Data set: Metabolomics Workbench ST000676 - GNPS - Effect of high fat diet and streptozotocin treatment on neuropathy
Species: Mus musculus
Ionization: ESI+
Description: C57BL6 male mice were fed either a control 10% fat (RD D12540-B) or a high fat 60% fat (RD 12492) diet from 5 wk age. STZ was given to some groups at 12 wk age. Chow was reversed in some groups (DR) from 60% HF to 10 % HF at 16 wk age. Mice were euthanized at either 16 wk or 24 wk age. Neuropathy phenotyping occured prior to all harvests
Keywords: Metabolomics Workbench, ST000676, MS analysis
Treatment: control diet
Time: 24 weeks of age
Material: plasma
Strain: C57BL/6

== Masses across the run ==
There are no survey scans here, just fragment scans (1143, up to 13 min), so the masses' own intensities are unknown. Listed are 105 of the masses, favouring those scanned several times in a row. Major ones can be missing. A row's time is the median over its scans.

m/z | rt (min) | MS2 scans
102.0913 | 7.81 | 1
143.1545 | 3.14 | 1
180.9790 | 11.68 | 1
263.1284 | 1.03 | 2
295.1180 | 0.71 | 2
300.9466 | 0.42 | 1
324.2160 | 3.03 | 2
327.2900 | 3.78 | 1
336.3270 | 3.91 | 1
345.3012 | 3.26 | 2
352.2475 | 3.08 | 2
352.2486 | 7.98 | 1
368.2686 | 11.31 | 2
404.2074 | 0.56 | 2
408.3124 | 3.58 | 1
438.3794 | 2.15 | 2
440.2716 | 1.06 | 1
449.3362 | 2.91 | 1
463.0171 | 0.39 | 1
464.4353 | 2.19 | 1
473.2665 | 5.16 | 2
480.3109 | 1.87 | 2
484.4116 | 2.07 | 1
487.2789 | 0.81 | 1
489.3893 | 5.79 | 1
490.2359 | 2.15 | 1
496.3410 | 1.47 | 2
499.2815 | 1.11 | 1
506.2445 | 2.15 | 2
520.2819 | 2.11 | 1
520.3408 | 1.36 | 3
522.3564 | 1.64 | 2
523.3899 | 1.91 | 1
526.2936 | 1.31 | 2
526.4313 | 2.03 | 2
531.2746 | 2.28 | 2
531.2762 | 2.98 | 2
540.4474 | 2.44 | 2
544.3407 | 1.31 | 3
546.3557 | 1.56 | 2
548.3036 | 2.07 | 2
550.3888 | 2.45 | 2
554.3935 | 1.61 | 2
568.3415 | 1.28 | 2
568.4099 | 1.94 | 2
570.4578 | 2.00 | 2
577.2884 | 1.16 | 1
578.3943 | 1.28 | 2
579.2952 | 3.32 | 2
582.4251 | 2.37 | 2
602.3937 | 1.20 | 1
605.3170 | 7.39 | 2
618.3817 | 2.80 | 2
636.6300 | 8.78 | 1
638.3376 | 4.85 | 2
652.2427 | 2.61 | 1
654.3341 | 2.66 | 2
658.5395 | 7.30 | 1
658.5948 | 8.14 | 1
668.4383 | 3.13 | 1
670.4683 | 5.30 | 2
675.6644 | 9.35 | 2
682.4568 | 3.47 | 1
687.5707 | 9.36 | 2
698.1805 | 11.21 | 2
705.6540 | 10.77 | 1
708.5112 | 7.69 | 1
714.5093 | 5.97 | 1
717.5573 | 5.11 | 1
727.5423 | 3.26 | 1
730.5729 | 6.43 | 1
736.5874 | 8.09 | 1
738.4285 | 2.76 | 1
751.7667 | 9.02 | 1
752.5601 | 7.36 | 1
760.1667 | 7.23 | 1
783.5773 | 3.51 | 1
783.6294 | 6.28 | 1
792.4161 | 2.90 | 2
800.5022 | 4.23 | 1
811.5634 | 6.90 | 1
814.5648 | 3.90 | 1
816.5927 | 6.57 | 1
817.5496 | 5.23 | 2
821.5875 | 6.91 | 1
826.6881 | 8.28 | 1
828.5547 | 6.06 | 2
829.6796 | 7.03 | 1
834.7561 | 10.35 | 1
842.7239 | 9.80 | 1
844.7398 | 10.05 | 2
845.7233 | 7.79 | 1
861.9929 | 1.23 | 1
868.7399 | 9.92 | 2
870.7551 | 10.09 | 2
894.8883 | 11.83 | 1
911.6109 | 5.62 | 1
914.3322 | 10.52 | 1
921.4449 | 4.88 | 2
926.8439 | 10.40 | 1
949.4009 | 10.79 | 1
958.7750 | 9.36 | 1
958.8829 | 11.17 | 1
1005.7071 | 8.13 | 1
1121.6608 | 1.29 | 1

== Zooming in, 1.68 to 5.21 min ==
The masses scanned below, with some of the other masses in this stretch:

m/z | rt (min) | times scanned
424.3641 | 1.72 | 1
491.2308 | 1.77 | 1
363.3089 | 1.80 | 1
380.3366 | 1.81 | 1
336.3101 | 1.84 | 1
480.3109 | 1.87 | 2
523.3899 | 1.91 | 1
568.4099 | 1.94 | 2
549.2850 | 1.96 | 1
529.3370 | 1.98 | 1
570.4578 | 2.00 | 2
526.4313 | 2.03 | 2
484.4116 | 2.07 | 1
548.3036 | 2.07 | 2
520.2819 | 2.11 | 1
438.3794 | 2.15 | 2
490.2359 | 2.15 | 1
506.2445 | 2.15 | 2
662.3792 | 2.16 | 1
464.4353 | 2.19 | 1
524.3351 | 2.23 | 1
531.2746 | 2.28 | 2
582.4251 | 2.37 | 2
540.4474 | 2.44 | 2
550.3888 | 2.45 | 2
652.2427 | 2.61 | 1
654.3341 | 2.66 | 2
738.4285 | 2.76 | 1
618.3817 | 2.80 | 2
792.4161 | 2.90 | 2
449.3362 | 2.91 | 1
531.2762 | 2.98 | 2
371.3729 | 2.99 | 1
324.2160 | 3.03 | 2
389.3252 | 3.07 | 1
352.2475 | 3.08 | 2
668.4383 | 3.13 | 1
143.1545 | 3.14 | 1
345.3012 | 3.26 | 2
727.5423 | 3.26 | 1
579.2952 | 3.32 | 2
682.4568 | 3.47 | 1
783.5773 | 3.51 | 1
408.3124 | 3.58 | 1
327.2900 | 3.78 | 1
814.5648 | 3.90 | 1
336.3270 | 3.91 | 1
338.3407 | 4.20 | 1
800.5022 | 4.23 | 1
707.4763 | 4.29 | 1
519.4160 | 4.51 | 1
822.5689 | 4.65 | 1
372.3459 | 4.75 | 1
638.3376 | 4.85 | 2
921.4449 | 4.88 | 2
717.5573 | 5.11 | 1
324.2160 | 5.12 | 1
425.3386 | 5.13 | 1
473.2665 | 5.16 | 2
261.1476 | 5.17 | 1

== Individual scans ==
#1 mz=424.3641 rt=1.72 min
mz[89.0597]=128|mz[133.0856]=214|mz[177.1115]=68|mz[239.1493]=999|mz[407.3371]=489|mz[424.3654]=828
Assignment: Likely Laureth-5, CCCCCCCCCCCCOCCOCCOCCOCCOCCO or a close isomer (C22H46O6, [M+NH4]+). Confidence 0.78.
Peak formulas, by exact mass:
424.3654 = C22H50NO6+ (precursor)
407.3371 = C22H47O6+ (loss of NH3)
239.1493 = C10H23O6+

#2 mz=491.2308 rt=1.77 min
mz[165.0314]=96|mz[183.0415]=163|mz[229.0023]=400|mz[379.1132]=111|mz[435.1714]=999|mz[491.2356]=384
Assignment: Tentative composition C23H41O7P2+. Confidence 0.59. Likely class: Benzene and substituted derivatives.
Peak formulas, by exact mass:
491.2356 = C23H41O7P2+ (precursor)
435.1714 = C19H33O7P2+ (loss of C4H8)
229.0023 = C5H11O6P2+
165.0314 = C5H10O4P+

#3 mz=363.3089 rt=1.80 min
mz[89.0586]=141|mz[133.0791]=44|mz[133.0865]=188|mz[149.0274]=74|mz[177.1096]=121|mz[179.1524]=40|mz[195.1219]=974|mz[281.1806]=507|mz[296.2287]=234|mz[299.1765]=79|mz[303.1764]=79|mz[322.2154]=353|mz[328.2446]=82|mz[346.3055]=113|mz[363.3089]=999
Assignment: Tentatively 3,6,9,12-Tetraoxatetracosan-1-ol, CCCCCCCCCCCCOCCOCCOCCOCCO or a related isomer (C20H42O5, [M+H]+). This scan alone may not settle the call. Confidence 0.56.
Peak formulas, by exact mass:
363.3089 = C20H43O5+ (precursor)
195.1219 = C8H19O5+
Candidates for C20H42O5 [M+H]+, with the chance of each:
3,6,9,12-Tetraoxatetracosan-1-ol, CCCCCCCCCCCCOCCOCCOCCOCCO, p=0.36
2-[2-[2-[2-(4-methylundecoxy)ethoxy]ethoxy]ethoxy]ethanol, CCCCCCCC(C)CCCOCCOCCOCCOCCO, p=0.04
2-[2-[2-[2-(3-methylundecoxy)ethoxy]ethoxy]ethoxy]ethanol, CCCCCCCCC(C)CCOCCOCCOCCOCCO, p=0.04
2-[2-[2-[2-(2-methylundecoxy)ethoxy]ethoxy]ethoxy]ethanol, CCCCCCCCCC(C)COCCOCCOCCOCCO, p=0.03
2-[2-[2-(2-dodecan-2-yloxyethoxy)ethoxy]ethoxy]ethanol, CCCCCCCCCCC(C)OCCOCCOCCOCCO, p=0.03
not listed, p=0.50

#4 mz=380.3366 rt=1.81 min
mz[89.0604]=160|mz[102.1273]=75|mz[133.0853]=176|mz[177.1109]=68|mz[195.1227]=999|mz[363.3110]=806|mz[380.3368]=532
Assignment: Appears at about the same time as scan 3, and the two masses fit one molecule, C20H42O5, as [M+H]+ there and [M+NH4]+ here. Likely 3,6,9,12-Tetraoxatetracosan-1-ol, CCCCCCCCCCCCOCCOCCOCCOCCO or a close isomer (C20H42O5, [M+NH4]+). Confidence 0.79. Likely class: Organooxygen compounds.
Peak formulas, by exact mass:
380.3368 = C20H46NO5+ (precursor)
363.3110 = C20H43O5+ (loss of NH3)
195.1227 = C8H19O5+

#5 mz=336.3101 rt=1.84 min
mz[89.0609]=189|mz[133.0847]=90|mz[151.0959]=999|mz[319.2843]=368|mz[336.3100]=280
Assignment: Likely Triethylene Glycol Monododecyl Ether, CCCCCCCCCCCCOCCOCCOCCO or a close isomer (C18H38O4, [M+NH4]+). Confidence 0.70. Likely class: Organooxygen compounds.
Peak formulas, by exact mass:
336.3100 = C18H42NO4+ (precursor)
319.2843 = C18H39O4+ (loss of NH3)
151.0959 = C6H15O4+

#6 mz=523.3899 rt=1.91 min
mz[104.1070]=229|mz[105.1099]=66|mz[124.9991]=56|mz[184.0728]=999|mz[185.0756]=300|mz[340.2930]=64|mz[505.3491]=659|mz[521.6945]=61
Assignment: Tentative composition C26H56N2O6P+. Another ion of the same compound would help confirm this. Confidence 0.64.
Peak formulas, by exact mass:
184.0728 = C5H15NO4P+
124.9991 = C2H6O4P+
104.1070 = C5H14NO+

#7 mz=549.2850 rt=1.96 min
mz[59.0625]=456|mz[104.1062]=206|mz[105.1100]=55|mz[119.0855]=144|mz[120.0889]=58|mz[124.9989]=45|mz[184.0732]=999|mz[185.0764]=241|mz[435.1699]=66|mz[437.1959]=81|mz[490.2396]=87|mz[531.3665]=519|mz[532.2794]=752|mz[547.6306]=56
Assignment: Small ions: 119.0855 C9H11+, 104.1062 C5H14NO+. Possible markers: 104.1062 (choline). No confident formula. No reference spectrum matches.

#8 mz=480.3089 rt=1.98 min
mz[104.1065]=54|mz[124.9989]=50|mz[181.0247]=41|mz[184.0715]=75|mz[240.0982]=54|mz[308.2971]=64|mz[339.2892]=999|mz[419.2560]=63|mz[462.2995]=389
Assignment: Ion formula C23H47NO7P+; adduct and structure open. Confidence 1.00. Likely class: Glycerophospholipids.
Peak formulas, by exact mass:
462.2995 = C23H45NO6P+ (loss of H2O)
419.2560 = C21H40O6P+ (loss of C2H7NO)
339.2892 = C21H39O3+
240.0982 = C8H19NO5P+
181.0247 = C5H10O5P+
124.9989 = C2H6O4P+
104.1065 = C5H14NO+

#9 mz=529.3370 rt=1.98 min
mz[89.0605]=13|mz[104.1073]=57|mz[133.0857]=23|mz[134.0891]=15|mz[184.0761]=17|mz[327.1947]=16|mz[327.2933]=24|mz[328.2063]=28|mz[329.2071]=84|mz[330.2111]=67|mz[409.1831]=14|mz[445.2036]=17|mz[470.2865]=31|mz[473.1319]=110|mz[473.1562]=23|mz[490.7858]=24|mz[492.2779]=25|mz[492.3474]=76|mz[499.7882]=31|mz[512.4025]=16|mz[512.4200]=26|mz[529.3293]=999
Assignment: Small ions: 104.1073 C5H14NO+, 89.0605 C4H9O2+. Possible markers: 104.1073 (choline). No confident formula. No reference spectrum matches.

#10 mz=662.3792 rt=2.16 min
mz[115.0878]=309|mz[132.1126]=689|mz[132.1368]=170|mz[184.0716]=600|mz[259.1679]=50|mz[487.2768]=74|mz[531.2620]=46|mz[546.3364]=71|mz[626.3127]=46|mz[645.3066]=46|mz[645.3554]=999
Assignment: PC 28:8, C36H56NO8P, [M+H]+; phosphatidylcholine by its class-specific fragments.
Peak formulas, by exact mass:
645.3554 = C36H54O8P+ (loss of NH3)
546.3364 = C31H49NO5P+
531.2620 = C33H40O4P+
259.1679 = C17H23O2+

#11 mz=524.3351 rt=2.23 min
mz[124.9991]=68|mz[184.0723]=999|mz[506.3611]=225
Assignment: Likely formula C25H50NO8P ([M+H]+, ion C25H51NO8P+). Confidence 0.73.
Peak formulas, by exact mass:
184.0723 = C5H15NO4P+
124.9991 = C2H6O4P+

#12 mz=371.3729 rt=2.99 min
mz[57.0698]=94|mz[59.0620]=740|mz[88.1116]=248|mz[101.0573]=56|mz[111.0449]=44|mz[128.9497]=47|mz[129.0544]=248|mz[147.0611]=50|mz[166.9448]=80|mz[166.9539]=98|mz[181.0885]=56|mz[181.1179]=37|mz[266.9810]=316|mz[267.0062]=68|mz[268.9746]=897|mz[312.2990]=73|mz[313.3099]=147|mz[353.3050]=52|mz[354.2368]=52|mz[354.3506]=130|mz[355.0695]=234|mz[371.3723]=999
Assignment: Tentative composition C23H48NO2+. What was isolated is the M+1 isotope of that ion.

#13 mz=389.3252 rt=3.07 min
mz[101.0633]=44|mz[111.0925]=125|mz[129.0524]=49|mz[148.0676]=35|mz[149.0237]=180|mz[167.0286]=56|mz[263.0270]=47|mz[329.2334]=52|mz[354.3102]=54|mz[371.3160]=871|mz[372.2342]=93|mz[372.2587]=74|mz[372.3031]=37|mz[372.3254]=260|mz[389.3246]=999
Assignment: Tentative formulas, best first: C22H45O5+, score 0.80. Top candidate: [M+H]+ of C22H44O5. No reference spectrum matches.

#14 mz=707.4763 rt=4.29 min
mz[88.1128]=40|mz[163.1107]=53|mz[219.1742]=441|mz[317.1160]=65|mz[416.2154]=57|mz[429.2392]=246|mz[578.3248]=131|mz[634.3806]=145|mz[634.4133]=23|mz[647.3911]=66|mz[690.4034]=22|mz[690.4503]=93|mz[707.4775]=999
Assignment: Precursor loses NH3 to 690.4503. Small ions: 88.1128 C5H14N+. Tentative formulas, best first: C41H63N4O6+, score 0.21. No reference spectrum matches.

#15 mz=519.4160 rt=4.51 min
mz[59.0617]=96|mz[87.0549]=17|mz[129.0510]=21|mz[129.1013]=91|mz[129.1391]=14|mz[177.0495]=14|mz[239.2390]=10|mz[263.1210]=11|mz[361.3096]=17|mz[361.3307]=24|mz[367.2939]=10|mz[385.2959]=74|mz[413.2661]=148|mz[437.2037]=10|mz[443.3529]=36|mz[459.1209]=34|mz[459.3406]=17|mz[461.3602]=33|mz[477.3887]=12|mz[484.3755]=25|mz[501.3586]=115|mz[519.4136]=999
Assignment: Precursor loses H2O + NH3 to 484.3755. Small ions: 129.1391 C7H17N2+, 87.0549 C3H7N2O+. No confident formula. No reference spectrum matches.

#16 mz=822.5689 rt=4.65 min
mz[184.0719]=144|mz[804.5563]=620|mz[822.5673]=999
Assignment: Likely formula C46H80NO9P ([M+H]+, ion C46H81NO9P+). Confidence 0.95. Likely class: Glycerophospholipids.
Peak formulas, by exact mass:
822.5673 = C46H81NO9P+ (precursor)
804.5563 = C46H79NO8P+ (loss of H2O)
184.0719 = C5H15NO4P+

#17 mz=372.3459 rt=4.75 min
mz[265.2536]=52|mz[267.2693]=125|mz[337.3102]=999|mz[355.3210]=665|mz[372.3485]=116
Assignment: Likely formula C22H42O3 ([M+NH4]+, ion C22H46NO3+). Confidence 0.94.
Peak formulas, by exact mass:
372.3485 = C22H46NO3+ (precursor)
355.3210 = C22H43O3+ (loss of NH3)
337.3102 = C22H41O2+ (loss of H2O + NH3)
267.2693 = C18H35O+

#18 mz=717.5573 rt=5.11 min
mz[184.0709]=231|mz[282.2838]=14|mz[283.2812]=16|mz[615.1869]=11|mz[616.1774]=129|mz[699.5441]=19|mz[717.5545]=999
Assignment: Tentative composition C39H78N2O7P+. Another ion of the same compound would help confirm this.

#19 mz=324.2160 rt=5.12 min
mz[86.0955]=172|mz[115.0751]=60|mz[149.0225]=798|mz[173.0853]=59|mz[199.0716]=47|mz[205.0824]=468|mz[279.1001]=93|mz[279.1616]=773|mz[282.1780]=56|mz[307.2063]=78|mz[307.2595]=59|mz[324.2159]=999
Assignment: Ion formula C18H30NO4+; adduct and structure open. This scan alone may not settle the call.

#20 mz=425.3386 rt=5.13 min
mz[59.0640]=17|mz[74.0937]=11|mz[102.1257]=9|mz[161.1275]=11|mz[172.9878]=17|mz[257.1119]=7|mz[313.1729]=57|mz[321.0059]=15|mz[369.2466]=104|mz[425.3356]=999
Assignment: Tentative composition C24H45N2O4+. Another ion of the same compound would help confirm this.

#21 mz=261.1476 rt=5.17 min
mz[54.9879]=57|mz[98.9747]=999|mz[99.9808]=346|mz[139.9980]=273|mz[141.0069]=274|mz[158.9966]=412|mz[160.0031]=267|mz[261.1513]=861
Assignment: Tentative composition C16H21O3+. Possibly formed in the source.

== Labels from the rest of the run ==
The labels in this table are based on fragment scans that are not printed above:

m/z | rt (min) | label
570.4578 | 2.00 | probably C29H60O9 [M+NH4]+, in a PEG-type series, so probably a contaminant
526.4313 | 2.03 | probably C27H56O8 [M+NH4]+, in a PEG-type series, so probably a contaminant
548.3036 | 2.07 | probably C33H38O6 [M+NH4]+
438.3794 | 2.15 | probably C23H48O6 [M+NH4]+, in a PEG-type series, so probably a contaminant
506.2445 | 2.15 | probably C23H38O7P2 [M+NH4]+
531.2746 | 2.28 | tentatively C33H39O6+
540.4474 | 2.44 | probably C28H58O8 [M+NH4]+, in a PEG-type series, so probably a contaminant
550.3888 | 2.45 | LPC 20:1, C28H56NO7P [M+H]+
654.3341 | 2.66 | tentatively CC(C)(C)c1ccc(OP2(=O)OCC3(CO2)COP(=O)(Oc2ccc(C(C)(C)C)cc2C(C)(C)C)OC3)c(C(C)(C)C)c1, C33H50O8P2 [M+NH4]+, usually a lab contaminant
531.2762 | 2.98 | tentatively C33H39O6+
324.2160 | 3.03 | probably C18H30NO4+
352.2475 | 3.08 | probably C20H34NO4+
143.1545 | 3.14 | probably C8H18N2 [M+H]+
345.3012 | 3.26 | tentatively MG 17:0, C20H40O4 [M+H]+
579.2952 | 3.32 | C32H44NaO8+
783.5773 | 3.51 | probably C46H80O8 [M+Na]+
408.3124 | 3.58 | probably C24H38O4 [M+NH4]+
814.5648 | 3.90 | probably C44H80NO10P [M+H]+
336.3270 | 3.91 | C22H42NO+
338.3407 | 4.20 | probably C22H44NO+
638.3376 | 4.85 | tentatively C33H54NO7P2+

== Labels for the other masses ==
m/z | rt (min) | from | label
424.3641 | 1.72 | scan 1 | likely Laureth-5 or an isomer, C22H46O6 [M+NH4]+, usually a lab contaminant
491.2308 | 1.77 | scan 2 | tentatively C23H41O7P2+
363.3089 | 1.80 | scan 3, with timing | probably [M+H]+ of the molecule that gives 380.3366 (likely 3,6,9,12-Tetraoxatetracosan-1-ol or an isomer), usually a lab contaminant
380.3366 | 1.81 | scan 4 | likely 3,6,9,12-Tetraoxatetracosan-1-ol or an isomer, C20H42O5 [M+NH4]+, usually a lab contaminant
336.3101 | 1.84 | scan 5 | likely Triethylene Glycol Monododecyl Ether or an isomer, C18H38O4 [M+NH4]+, usually a lab contaminant
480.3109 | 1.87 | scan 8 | C23H47NO7P+
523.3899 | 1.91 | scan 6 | tentatively C26H56N2O6P+
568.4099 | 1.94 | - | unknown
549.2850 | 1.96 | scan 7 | unknown
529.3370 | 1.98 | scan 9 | unknown
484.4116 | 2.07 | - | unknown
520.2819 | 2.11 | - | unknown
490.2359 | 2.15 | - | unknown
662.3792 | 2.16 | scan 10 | PC 28:8, C36H56NO8P [M+H]+
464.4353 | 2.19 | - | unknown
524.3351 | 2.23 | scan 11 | probably C25H50NO8P [M+H]+
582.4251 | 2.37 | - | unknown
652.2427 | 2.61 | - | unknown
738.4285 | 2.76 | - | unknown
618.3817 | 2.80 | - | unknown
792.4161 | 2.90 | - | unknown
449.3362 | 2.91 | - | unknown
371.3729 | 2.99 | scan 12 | perhaps an isotope peak of C23H48NO2+
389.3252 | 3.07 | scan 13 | unknown
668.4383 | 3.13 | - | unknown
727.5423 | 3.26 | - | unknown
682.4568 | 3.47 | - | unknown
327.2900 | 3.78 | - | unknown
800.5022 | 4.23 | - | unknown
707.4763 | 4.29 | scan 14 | unknown
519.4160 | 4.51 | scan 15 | unknown
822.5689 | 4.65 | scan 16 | probably C46H80NO9P [M+H]+
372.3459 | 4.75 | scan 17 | probably C22H42O3 [M+NH4]+
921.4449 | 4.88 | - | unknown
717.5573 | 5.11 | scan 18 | tentatively C39H78N2O7P+
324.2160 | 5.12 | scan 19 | probably C18H30NO4+
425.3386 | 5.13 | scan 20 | tentatively C24H45N2O4+
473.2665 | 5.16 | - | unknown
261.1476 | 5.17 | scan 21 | tentatively C16H21O3+

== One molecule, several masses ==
- At 1.81 min, 2 masses probably come from one molecule, likely 3,6,9,12-Tetraoxatetracosan-1-ol or an isomer (C20H42O5), usually a lab contaminant: 380.3366 [M+NH4]+ and 363.3089 [M+H]+.